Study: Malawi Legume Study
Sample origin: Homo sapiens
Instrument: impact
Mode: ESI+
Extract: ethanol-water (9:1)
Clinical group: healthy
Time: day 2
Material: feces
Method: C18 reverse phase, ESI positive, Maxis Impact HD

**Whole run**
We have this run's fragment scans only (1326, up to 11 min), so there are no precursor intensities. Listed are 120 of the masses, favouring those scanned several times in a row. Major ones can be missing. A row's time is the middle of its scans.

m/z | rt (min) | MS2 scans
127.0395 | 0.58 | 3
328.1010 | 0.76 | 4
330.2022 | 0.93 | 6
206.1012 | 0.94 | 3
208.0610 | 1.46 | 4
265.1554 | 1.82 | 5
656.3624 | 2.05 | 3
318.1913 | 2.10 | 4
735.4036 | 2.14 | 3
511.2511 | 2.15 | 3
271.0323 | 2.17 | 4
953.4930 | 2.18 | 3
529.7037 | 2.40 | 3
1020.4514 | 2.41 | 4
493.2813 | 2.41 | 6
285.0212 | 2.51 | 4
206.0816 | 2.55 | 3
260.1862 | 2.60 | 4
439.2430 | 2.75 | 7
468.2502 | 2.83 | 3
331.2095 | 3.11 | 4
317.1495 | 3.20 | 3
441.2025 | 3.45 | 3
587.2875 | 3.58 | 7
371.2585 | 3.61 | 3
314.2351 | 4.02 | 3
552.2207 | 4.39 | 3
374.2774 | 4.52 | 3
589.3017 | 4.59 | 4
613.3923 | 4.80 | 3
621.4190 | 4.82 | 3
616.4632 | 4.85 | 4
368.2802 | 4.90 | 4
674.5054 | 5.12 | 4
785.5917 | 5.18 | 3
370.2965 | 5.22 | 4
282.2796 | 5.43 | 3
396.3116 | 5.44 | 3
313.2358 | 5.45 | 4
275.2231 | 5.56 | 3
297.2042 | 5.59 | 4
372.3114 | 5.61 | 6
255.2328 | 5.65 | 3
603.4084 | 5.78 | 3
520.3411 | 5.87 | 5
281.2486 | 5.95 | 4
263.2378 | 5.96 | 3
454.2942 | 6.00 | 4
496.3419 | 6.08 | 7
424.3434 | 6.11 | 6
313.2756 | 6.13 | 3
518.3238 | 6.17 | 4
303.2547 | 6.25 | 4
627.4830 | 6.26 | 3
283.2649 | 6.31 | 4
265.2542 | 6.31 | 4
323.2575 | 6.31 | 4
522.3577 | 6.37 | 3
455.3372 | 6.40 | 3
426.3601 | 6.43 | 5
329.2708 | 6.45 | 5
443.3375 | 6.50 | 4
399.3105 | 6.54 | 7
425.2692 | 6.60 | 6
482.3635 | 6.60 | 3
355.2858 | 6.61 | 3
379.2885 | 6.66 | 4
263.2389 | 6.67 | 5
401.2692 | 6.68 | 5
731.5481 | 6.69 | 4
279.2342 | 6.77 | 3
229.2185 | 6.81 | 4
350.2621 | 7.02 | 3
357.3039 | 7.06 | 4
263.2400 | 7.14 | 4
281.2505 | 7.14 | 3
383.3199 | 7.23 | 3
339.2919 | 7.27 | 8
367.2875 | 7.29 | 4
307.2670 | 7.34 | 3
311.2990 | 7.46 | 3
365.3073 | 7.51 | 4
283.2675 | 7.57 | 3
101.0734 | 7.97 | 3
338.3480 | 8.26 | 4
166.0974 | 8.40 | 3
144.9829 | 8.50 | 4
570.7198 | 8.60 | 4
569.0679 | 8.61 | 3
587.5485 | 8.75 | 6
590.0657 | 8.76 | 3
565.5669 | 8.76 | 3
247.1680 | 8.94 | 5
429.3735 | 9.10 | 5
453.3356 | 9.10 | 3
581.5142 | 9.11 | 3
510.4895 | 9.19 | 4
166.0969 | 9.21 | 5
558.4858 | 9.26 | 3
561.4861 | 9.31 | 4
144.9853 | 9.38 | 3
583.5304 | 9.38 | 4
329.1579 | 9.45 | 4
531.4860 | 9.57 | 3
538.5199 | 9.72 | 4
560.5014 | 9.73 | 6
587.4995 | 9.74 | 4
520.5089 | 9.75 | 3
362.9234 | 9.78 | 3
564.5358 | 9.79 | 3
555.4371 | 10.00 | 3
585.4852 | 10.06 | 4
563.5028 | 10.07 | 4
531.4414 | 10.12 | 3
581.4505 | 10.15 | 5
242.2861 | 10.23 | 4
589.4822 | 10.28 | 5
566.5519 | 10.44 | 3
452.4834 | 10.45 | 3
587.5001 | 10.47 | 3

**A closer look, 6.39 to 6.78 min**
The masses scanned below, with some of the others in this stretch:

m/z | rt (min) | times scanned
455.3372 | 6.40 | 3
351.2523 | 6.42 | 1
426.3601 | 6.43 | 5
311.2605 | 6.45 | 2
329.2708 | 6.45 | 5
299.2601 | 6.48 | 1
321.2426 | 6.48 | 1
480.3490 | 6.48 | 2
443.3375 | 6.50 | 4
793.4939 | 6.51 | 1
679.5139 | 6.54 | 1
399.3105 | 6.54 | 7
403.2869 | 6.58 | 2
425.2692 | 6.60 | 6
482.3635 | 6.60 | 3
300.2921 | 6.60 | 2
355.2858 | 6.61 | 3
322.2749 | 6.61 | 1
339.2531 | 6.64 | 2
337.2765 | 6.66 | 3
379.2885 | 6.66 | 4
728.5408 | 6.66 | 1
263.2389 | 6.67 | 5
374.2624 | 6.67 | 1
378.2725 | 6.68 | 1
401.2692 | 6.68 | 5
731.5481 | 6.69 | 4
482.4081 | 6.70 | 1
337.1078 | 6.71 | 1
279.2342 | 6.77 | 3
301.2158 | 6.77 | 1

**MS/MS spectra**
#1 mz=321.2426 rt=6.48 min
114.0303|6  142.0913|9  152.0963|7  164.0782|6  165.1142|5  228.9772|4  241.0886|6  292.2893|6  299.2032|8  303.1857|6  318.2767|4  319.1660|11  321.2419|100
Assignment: Tentative composition C20H33O3+. A better scan would help confirm this.

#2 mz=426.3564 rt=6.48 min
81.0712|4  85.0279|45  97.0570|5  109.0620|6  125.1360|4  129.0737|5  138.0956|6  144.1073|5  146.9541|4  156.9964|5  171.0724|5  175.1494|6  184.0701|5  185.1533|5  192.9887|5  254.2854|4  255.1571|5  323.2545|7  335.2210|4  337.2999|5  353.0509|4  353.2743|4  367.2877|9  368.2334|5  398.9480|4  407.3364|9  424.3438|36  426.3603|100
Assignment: Composition C25H48NO4+; not identified further. A better scan would help confirm this.

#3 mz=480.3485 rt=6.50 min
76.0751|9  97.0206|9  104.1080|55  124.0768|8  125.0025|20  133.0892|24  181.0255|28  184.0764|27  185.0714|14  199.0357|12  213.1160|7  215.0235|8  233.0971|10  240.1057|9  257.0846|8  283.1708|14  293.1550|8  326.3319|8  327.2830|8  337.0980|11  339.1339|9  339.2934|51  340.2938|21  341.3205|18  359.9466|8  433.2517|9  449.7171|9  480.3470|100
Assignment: Fragments: 339.2934 C21H39O3+, 293.1550 C13H26O5P+, 199.0357 C5H12O6P+, 181.0255 C5H10O5P+, 104.1080 C5H14NO+, 76.0751 C3H10NO+. A weak lead: LPC O-16:1, C24H50NO6P, [M+H]+.

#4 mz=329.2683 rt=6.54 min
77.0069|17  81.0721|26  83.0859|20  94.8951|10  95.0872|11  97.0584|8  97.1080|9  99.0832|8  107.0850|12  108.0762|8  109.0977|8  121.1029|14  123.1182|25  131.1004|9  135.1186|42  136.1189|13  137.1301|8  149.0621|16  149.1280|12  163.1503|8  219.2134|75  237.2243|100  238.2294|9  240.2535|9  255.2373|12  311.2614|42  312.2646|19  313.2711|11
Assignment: Assigned product ions: 311.2614 C19H35O3+, 237.2243 C16H29O+, 219.2134 C16H27+, 135.1186 C10H15+. Likely the lipid MG 16:1 (C19H36O4, [M+H]+).

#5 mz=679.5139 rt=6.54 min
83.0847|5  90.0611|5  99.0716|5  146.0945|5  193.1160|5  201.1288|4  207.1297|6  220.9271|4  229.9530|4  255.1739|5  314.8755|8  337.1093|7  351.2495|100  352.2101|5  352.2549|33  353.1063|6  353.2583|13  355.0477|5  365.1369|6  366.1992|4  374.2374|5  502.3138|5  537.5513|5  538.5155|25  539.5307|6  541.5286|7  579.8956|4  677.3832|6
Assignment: Tentative composition C38H72NaO8+. A better scan would help confirm this.

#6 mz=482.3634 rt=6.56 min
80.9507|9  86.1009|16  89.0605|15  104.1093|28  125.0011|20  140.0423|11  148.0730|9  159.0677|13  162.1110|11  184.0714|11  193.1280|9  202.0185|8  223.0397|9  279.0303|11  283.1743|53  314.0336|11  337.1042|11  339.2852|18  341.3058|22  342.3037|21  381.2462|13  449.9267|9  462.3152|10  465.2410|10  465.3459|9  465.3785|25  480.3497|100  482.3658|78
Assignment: Composition C24H53NO6P+; not identified further. A better scan would help confirm this. Some main peaks are unassigned, so the spectrum may be mixed.

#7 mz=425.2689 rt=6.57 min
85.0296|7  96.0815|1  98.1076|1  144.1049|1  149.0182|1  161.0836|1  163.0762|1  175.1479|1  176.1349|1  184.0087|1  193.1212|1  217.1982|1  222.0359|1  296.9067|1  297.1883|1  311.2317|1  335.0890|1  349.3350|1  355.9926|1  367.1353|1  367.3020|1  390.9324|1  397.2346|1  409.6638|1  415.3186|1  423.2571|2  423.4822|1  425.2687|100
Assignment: Precursor loses C2H4 to 397.2346. Tentative composition C27H37O4+. A better scan would help confirm this.

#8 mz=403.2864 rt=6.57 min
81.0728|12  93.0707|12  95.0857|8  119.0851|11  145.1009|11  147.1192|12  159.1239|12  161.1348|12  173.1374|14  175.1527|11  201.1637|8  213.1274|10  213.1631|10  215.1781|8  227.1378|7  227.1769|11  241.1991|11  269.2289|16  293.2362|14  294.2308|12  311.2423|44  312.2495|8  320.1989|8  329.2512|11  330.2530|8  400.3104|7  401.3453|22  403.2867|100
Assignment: Fragments with one fitting formula: 93.0707 C7H9+.

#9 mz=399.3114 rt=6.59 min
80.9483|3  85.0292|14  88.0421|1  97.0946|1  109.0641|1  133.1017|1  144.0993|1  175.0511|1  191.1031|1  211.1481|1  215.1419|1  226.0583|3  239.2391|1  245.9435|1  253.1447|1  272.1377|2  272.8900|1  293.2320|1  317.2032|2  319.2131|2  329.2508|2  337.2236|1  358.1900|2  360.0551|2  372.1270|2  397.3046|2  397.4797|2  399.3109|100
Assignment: Tentative composition C21H44NaO5+. This ion alone may not settle the call.

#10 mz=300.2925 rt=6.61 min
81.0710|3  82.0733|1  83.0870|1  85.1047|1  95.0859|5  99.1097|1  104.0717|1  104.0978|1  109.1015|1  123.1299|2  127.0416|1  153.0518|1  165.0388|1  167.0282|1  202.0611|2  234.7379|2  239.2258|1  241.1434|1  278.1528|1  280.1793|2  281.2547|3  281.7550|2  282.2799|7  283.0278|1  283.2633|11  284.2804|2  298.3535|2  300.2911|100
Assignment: Precursor loses H2O to 282.2799. Tentatively Palmitoylethanolamide, CCCCCCCCCCCCCCCC(=O)NCCO or a related isomer (C18H37NO2, [M+H]+).

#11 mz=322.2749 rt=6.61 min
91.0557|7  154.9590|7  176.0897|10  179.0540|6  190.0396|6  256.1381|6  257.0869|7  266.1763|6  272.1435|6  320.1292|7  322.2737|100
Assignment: Appears at about the same time as scan 10, and together they fit one molecule, C18H37NO2, as [M+H]+ there and [M+Na]+ here. Going by this scan only: Tentative composition C20H36NO2+. A better scan would help confirm this.

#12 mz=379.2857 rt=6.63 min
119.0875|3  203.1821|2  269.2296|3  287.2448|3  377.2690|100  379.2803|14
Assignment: Composition C23H39O4+; not identified further. A better scan would help confirm this.

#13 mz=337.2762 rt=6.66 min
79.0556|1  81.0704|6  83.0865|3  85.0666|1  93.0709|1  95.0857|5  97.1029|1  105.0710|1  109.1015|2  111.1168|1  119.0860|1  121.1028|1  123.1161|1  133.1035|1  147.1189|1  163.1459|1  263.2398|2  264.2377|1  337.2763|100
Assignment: Fragment formulas: 95.0857 C7H11+, 83.0865 C6H11+, 81.0704 C6H9+. A weak lead: MG 18:2, C21H38O4, [M+H-H2O]+.

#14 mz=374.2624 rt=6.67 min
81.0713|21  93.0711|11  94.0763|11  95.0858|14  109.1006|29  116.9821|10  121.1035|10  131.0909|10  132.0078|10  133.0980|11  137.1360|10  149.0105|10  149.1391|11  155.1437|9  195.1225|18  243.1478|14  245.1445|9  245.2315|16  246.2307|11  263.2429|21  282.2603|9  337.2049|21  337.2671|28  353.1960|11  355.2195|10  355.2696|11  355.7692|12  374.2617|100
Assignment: Fragments with one fitting formula: 149.1391 C5H17N4O+, 93.0711 C7H9+, 81.0713 C6H9+.

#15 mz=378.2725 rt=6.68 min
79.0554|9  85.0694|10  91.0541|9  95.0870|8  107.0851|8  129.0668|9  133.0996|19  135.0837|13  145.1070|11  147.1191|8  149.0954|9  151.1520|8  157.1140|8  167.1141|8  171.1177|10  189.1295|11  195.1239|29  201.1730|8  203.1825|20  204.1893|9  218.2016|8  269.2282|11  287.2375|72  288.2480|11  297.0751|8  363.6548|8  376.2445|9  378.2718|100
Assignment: Fragments with one fitting formula: 95.0870 C7H11+, 79.0554 C6H7+.

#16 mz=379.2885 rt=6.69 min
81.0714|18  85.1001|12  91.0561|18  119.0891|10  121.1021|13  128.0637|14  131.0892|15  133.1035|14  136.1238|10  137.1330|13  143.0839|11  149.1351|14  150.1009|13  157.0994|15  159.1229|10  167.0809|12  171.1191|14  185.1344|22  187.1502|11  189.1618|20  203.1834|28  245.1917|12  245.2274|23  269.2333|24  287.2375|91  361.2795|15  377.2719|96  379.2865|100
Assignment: Precursor loses H2O to 361.2795. Composition C23H39O4+; not identified further. A better scan would help confirm this.

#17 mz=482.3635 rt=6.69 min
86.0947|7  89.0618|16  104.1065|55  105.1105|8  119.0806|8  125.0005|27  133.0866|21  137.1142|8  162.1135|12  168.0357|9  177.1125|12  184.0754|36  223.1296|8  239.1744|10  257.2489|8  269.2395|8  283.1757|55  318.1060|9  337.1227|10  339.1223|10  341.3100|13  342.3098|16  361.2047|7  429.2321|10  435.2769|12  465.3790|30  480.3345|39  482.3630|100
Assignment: Composition C24H53NO6P+; not identified further. A better scan would help confirm this.

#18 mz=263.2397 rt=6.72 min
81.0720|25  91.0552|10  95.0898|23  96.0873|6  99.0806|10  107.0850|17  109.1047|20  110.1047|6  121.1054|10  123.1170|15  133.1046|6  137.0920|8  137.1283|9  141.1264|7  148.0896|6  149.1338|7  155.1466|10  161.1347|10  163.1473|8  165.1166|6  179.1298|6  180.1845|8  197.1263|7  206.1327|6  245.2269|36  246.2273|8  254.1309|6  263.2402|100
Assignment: Composition C18H31O+; not identified further. A better scan would help confirm this.

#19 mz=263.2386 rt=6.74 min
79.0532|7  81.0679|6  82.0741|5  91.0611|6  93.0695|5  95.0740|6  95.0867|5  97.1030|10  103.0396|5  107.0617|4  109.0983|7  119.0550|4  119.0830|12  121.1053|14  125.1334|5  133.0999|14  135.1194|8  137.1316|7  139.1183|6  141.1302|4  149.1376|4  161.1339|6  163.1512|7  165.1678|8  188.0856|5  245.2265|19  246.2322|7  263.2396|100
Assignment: Precursor loses H2O to 245.2265. Assigned ions: 245.2265 C18H29+, 137.1316 C10H17+, 133.0999 C10H13+, 97.1030 C7H13+. Tentative composition C18H31O+.

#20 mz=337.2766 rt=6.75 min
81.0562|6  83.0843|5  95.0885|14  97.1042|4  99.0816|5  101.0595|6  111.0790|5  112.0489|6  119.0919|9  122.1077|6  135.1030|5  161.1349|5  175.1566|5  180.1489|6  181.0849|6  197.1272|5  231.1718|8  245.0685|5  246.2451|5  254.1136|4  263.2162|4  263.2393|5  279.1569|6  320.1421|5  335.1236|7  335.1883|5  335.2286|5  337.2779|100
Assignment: Composition C21H37O3+; not identified further. A better scan would help confirm this.

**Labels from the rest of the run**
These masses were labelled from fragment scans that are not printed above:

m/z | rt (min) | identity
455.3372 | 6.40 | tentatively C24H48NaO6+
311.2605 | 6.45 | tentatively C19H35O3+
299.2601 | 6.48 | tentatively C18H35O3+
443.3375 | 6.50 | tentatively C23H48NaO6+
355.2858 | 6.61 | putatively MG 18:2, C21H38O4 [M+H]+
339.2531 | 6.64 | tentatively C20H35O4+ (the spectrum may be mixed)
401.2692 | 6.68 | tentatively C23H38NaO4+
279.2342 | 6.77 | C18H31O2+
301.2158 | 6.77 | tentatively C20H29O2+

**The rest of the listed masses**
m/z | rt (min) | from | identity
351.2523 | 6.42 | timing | probably [M+Na]+ of the molecule that gives 329.2708 (likely MG 16:1)
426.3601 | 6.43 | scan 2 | probably C25H48NO4+
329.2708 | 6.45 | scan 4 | likely MG 16:1, C19H36O4 [M+H]+
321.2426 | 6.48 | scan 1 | tentatively C20H33O3+
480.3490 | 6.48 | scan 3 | tentatively LPC O-16:1, C24H50NO6P [M+H]+
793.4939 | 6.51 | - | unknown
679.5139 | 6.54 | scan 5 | tentatively C38H72NaO8+
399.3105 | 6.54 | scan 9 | tentatively C21H44NaO5+
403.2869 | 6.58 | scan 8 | unknown
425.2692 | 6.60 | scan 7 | tentatively C27H37O4+
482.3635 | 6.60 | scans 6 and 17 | probably C24H53NO6P+ (the spectrum may be mixed)
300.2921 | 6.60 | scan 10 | tentatively Palmitoylethanolamide or an isomer, C18H37NO2 [M+H]+
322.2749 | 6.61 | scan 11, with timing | tentatively C20H36NO2+, though it may just be [M+Na]+ of the molecule that gives 300.2921 (tentatively Palmitoylethanolamide or an isomer)
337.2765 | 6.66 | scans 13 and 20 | tentatively MG 18:2, C21H38O4 [M+H-H2O]+
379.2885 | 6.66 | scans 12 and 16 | probably C23H39O4+
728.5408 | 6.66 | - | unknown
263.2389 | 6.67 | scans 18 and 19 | probably C18H31O+
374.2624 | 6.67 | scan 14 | unknown
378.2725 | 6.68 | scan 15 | unknown
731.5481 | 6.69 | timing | probably [2M+Na]+ of the molecule that gives 355.2858 (putatively MG 18:2)
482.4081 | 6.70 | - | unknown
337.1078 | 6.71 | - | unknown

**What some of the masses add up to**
- At 6.45 min, 2 masses probably come from one molecule, likely MG 16:1 (C19H36O4): 329.2708 [M+H]+ and 351.2523 [M+Na]+.
- At 6.61 min, 2 masses probably come from one molecule, putatively MG 18:2 (C21H38O4): 355.2858 [M+H]+ and 731.5481 [2M+Na]+.